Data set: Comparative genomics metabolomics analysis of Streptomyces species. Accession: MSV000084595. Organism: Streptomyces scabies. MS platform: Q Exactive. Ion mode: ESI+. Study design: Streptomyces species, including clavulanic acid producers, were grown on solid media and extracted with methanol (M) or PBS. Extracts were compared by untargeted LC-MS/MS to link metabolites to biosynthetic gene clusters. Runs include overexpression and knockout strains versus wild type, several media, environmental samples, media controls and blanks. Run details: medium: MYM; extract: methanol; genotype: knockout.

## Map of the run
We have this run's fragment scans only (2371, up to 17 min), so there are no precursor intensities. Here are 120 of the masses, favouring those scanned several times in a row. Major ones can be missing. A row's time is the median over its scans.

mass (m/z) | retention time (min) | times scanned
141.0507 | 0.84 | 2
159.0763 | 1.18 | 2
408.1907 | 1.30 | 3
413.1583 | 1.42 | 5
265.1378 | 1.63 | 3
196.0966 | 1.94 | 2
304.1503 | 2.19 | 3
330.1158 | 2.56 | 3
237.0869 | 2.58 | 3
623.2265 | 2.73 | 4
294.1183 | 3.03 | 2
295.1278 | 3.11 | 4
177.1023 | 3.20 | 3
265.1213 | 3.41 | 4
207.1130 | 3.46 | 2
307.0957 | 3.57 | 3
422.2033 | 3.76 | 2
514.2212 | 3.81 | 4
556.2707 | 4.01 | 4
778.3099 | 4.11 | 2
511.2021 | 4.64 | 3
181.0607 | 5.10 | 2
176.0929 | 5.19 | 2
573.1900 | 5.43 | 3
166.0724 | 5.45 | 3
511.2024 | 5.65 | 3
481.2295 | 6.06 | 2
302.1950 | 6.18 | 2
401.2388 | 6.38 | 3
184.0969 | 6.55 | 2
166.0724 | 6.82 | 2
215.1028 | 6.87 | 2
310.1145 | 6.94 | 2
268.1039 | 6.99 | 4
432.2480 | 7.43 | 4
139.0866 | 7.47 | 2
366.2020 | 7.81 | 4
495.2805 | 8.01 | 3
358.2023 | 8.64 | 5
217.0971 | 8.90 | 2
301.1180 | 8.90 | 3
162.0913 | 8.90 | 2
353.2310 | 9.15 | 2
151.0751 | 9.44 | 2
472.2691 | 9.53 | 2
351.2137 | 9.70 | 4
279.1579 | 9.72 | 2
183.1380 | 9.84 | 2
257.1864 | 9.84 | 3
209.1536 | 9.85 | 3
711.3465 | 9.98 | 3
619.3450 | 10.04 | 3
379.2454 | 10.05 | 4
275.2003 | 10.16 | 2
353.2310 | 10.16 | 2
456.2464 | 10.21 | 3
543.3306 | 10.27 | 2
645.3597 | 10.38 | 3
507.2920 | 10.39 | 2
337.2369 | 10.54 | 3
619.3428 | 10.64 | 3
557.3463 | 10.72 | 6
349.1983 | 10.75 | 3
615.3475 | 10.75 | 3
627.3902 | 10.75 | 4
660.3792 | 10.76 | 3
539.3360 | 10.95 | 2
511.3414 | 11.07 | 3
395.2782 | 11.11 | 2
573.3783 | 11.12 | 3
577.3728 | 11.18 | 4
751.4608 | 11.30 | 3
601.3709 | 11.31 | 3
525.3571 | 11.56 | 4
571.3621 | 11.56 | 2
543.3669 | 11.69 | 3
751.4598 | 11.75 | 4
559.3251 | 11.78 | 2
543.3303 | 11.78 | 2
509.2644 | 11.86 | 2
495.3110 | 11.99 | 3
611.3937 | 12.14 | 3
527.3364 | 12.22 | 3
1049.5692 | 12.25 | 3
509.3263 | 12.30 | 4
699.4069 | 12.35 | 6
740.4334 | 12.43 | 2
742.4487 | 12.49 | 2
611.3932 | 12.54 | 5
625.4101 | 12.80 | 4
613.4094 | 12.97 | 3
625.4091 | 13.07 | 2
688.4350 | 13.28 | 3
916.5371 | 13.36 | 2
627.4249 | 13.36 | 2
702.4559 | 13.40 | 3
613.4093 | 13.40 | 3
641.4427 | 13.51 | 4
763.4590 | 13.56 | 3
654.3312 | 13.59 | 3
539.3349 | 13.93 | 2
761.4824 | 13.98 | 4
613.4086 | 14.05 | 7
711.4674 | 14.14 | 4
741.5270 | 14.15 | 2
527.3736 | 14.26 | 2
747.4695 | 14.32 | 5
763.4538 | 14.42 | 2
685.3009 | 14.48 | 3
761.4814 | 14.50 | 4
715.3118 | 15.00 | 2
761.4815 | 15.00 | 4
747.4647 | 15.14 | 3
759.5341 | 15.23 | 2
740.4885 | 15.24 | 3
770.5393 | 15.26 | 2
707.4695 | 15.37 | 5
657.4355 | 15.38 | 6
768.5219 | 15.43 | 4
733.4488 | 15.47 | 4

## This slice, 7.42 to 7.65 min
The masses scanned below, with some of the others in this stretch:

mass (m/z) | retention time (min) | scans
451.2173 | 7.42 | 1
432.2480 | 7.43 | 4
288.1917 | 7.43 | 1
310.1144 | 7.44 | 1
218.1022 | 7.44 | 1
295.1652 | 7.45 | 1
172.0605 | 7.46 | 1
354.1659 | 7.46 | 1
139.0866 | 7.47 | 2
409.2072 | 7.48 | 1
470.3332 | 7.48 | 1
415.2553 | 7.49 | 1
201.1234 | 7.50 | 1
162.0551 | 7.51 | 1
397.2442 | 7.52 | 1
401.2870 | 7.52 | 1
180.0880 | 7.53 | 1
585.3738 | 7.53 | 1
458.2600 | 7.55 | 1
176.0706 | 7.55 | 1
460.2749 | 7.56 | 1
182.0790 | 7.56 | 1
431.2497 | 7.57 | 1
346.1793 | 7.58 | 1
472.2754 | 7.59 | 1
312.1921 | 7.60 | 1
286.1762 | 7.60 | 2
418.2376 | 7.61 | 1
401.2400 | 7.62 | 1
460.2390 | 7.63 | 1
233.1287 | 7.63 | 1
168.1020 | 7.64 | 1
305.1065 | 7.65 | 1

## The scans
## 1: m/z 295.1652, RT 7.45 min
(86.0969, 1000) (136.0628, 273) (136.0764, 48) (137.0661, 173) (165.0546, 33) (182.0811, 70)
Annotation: [M+H]+ of C15H22N2O4; a weak lead is H-Leu-Tyr-OH, CC(C)CC(N)C(=O)NC(Cc1ccc(O)cc1)C(=O)O or something close to it. Confidence 0.63. Class: Carboxylic acids and derivatives.

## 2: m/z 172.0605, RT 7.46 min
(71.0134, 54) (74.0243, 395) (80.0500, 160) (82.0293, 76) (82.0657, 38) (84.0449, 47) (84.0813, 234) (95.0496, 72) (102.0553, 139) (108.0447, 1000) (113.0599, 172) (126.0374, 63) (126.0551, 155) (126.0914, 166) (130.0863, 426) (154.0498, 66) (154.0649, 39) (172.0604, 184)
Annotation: Likely formula C7H9NO4 ([M+H]+, ion C7H10NO4+). Confidence 0.83.

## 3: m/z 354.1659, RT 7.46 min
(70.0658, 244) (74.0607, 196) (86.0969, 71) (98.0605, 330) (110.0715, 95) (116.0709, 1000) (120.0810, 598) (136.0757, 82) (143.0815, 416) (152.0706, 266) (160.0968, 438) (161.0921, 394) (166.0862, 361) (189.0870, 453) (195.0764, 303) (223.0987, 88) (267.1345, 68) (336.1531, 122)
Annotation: [M+H]+ of C16H23N3O6; probably Ser-Thr-Phe, CC(O)C(NC(=O)C(N)CO)C(=O)NC(Cc1ccccc1)C(=O)O or a near isomer. Confidence 0.71.

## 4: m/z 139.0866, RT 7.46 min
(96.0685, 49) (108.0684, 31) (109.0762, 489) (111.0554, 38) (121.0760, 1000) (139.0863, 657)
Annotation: The ion is C7H11N2O+. Confidence 1.00.

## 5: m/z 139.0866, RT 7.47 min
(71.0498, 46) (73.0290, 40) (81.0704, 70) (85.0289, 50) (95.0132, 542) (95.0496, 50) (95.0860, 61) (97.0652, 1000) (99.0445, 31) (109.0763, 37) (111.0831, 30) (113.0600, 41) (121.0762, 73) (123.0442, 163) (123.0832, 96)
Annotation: Tentative composition C7H11N2O+. Confidence 0.79.

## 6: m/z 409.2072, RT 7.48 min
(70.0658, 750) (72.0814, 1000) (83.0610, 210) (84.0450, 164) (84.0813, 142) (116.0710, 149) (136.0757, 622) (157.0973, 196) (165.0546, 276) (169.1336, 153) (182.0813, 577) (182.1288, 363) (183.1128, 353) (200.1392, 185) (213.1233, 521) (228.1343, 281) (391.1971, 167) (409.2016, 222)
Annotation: Likely formula C19H28N4O6 ([M+H]+, ion C19H29N4O6+). Confidence 0.91. Class: Polypeptides.

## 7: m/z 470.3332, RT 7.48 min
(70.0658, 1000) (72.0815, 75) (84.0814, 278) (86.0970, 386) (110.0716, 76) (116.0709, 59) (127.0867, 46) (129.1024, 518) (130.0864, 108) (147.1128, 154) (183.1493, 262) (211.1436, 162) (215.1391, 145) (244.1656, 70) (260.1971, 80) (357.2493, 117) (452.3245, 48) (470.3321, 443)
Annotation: Ranked ion formulas (unconfirmed): C23H44N5O5+, score 0.81. The first would be C23H43N5O5 as [M+H]+. By mass alone: 147.1128 C6H15N2O2+, 129.1024 C6H13N2O+, 86.0970 C5H12N+, 84.0814 C5H10N+, 70.0658 C4H8N+.

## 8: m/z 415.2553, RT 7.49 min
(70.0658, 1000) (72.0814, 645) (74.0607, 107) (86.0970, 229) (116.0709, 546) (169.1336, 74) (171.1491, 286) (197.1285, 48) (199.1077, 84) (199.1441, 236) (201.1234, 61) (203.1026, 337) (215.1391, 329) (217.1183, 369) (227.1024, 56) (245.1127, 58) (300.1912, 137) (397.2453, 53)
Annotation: Likely formula C19H34N4O6 ([M+H]+, ion C19H35N4O6+). Confidence 0.94.

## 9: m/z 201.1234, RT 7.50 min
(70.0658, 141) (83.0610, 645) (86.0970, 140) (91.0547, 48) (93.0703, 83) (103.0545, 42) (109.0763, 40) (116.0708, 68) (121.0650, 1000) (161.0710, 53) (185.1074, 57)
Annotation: The ion is C9H17N2O3+. Confidence 0.94.

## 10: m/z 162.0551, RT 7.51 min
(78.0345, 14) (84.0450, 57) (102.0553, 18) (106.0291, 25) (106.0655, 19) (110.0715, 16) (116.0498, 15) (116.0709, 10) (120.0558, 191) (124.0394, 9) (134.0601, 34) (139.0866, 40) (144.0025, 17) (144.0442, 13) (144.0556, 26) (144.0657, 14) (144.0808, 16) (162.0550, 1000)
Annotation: Tentative composition C9H8NO2+.

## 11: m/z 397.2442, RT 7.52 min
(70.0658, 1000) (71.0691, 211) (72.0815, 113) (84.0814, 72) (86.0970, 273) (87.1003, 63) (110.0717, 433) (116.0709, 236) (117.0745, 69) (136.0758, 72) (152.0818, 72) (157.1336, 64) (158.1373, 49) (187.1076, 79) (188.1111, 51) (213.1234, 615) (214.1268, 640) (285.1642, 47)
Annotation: Appears at about the same time as scan 8, and together they fit one molecule, C19H34N4O6, as [M+H]+ there and [M+H-H2O]+ here. That would make the ion C19H33N4O5+.

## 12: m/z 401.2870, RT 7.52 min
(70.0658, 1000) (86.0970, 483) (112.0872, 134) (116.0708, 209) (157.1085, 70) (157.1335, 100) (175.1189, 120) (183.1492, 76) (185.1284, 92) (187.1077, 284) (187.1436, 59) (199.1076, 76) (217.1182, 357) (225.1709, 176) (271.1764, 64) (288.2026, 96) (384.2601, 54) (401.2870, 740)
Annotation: [M+H]+ of C18H36N6O4; a weak lead is Arg-Ile-Ile, CCC(C)C(NC(=O)C(NC(=O)C(N)CCCN=C(N)N)C(C)CC)C(=O)O or something close to it. Confidence 0.52.
Ranked candidates for C18H36N6O4 [M+H]+: Arg-Ile-Ile, CCC(C)C(NC(=O)C(NC(=O)C(N)CCCN=C(N)N)C(C)CC)C(=O)O 0.11 | Arg-Leu-Ile, CCC(C)C(NC(=O)C(CC(C)C)NC(=O)C(N)CCCN=C(N)N)C(=O)O 0.05 | Arg-Leu-Leu, CC(C)CC(NC(=O)C(CC(C)C)NC(=O)C(N)CCCN=C(N)N)C(=O)O 0.04 | Arg-Ile-Leu, CCC(C)C(NC(=O)C(N)CCCN=C(N)N)C(=O)NC(CC(C)C)C(=O)O 0.04 | something else 0.76

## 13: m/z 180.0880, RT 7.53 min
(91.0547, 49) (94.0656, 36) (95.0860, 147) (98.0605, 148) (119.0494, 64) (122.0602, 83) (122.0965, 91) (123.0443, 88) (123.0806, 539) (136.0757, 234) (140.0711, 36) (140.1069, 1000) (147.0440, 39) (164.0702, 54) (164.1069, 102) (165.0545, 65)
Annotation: Tentative composition C7H10N5O+. A better scan would help confirm this. Much of the strong signal is not assigned to this ion.

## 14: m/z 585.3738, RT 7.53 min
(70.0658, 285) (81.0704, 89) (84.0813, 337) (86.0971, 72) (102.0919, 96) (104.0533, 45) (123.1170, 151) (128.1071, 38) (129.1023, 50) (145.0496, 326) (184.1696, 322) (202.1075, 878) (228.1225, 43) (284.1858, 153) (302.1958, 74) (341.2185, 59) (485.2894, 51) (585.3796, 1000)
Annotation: By mass alone: 123.1170 C9H15+, 102.0919 C5H12NO+, 84.0813 C5H10N+, 81.0704 C6H9+, 70.0658 C4H8N+.

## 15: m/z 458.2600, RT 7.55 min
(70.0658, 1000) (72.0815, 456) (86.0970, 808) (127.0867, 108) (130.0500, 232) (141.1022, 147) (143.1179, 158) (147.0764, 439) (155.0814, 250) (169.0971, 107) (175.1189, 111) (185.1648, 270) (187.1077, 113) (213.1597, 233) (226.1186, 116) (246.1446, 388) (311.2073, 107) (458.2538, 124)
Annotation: Tentative composition C20H36N5O7+. A better scan would help confirm this. Confidence 0.68.

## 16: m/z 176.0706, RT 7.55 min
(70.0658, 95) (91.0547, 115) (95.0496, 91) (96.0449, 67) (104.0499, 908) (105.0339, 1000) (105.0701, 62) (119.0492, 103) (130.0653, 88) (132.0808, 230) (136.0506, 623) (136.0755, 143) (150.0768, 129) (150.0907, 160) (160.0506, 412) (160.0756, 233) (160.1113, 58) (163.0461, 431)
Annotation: Tentative composition C10H10NO2+. Confidence 0.86.

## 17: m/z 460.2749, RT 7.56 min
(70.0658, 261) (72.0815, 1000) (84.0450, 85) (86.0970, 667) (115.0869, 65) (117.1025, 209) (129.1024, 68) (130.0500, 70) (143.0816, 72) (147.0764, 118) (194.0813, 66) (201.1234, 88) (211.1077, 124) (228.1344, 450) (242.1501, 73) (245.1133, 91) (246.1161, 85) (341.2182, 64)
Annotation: Tentative composition C20H38N5O7+. A better scan would help confirm this. Confidence 0.69.

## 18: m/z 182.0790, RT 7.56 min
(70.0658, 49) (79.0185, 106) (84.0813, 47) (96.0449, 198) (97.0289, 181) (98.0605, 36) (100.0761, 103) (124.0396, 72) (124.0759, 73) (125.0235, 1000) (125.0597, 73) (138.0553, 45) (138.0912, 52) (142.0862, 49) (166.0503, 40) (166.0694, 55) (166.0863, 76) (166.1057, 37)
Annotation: Likely formula C7H13NO3 ([M+Na]+, ion C7H13NNaO3+).

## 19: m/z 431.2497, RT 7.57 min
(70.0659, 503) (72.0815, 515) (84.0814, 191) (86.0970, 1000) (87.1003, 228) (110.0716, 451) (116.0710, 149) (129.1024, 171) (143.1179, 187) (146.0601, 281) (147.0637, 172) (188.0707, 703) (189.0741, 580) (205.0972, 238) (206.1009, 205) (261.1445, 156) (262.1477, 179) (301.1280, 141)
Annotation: Likely formula C19H34N4O7 ([M+H]+, ion C19H35N4O7+). A better scan would help confirm this. Confidence 0.85.

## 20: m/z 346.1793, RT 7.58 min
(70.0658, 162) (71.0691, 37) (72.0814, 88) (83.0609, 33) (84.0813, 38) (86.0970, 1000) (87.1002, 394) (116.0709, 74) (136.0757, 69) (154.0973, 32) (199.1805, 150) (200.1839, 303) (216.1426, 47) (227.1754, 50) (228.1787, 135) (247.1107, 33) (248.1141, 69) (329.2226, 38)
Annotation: Likely formula C15H27N3O4S ([M+H]+, ion C15H28N3O4S+). Confidence 0.92.

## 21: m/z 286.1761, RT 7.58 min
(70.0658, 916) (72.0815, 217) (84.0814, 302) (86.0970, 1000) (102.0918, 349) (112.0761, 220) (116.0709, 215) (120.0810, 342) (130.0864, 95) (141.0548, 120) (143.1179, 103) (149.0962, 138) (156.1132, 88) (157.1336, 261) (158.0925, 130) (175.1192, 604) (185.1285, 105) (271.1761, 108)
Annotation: Likely formula C13H23N3O4 ([M+H]+, ion C13H24N3O4+). Confidence 0.94.

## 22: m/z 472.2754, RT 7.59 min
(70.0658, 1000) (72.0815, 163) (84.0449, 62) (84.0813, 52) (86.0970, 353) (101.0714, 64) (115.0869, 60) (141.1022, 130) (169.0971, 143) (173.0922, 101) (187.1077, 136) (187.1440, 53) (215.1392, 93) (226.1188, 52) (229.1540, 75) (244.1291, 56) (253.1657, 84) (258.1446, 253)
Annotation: Likely formula C21H37N5O7 ([M+H]+, ion C21H38N5O7+). A better scan would help confirm this. Confidence 0.81.

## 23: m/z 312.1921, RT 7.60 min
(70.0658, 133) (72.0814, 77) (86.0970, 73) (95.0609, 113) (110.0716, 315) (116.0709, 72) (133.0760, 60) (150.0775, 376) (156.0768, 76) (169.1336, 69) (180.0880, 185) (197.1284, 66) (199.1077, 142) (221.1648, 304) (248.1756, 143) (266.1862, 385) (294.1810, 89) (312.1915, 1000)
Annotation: Likely formula C15H25N3O4 ([M+H]+, ion C15H26N3O4+). A better scan would help confirm this. Confidence 0.79.
Ranked candidates for C15H25N3O4 [M+H]+: Val-pro-pro, CC(C)C(N)C(=O)N1CCCC1C(=O)N1CCCC1C(=O)O 0.13 | Pro-Val-Pro, CC(C)C(NC(=O)C1CCCN1)C(=O)N1CCCC1C(=O)O 0.10 | something else 0.77

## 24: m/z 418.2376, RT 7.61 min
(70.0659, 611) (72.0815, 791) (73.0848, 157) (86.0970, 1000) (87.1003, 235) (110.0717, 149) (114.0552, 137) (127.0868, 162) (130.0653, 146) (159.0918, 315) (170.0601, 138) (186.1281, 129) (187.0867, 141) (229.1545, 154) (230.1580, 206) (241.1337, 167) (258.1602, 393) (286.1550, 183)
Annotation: By mass alone: 159.0918 C10H11N2+, 127.0868 C6H11N2O+, 110.0717 C5H8N3+, 86.0970 C5H12N+, 72.0815 C4H10N+.

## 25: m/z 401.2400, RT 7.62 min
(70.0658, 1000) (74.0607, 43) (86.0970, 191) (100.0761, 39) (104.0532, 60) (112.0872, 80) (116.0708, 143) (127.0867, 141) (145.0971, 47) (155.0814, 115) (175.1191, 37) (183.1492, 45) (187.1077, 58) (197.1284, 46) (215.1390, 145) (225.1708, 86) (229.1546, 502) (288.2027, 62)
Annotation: Likely formula C18H32N4O6 ([M+H]+, ion C18H33N4O6+). Confidence 0.92.

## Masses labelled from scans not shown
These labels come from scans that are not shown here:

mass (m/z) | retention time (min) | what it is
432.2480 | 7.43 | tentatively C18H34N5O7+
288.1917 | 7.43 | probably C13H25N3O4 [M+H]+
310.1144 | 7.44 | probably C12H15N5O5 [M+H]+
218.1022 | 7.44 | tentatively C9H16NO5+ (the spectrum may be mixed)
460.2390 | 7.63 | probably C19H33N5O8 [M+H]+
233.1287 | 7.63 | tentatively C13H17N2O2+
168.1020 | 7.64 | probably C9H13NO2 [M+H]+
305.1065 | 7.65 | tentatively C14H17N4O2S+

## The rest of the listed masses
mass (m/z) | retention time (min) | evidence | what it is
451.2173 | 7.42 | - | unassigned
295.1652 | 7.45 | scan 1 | tentatively H-Leu-Tyr-OH or an isomer, C15H22N2O4 [M+H]+
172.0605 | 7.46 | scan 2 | probably C7H9NO4 [M+H]+
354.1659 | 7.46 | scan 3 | likely Ser-Thr-Phe or an isomer, C16H23N3O6 [M+H]+
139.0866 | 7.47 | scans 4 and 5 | C7H11N2O+
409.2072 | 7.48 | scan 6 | probably C19H28N4O6 [M+H]+
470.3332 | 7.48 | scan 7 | unassigned
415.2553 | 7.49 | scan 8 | probably C19H34N4O6 [M+H]+
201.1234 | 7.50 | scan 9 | C9H17N2O3+
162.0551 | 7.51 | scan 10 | tentatively C9H8NO2+
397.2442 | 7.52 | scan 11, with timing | probably [M+H-H2O]+ of the molecule that gives 415.2553 (C19H34N4O6)
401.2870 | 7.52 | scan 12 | tentatively Arg-Ile-Ile or an isomer, C18H36N6O4 [M+H]+
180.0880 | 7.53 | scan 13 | tentatively C7H10N5O+ (the spectrum may be mixed)
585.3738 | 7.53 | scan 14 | unassigned
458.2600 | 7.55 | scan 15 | tentatively C20H36N5O7+
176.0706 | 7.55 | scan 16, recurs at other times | tentatively C10H10NO2+ (perhaps background, or a peak's tail)
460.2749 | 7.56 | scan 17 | tentatively C20H38N5O7+
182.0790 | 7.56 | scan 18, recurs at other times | probably C7H13NO3 [M+Na]+ (perhaps background, or a peak's tail)
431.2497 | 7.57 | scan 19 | probably C19H34N4O7 [M+H]+
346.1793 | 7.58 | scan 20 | probably C15H27N3O4S [M+H]+
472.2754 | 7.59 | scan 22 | probably C21H37N5O7 [M+H]+
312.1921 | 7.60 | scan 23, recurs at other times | probably C15H25N3O4 [M+H]+ (perhaps background, or a peak's tail)
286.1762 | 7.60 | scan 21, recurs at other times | probably C13H23N3O4 [M+H]+ (perhaps background, or a peak's tail)
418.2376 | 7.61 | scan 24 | unassigned
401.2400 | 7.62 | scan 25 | probably C18H32N4O6 [M+H]+

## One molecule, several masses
- At 7.49 min, 2 masses probably come from one molecule, C19H34N4O6: 415.2553 [M+H]+ and 397.2442 [M+H-H2O]+.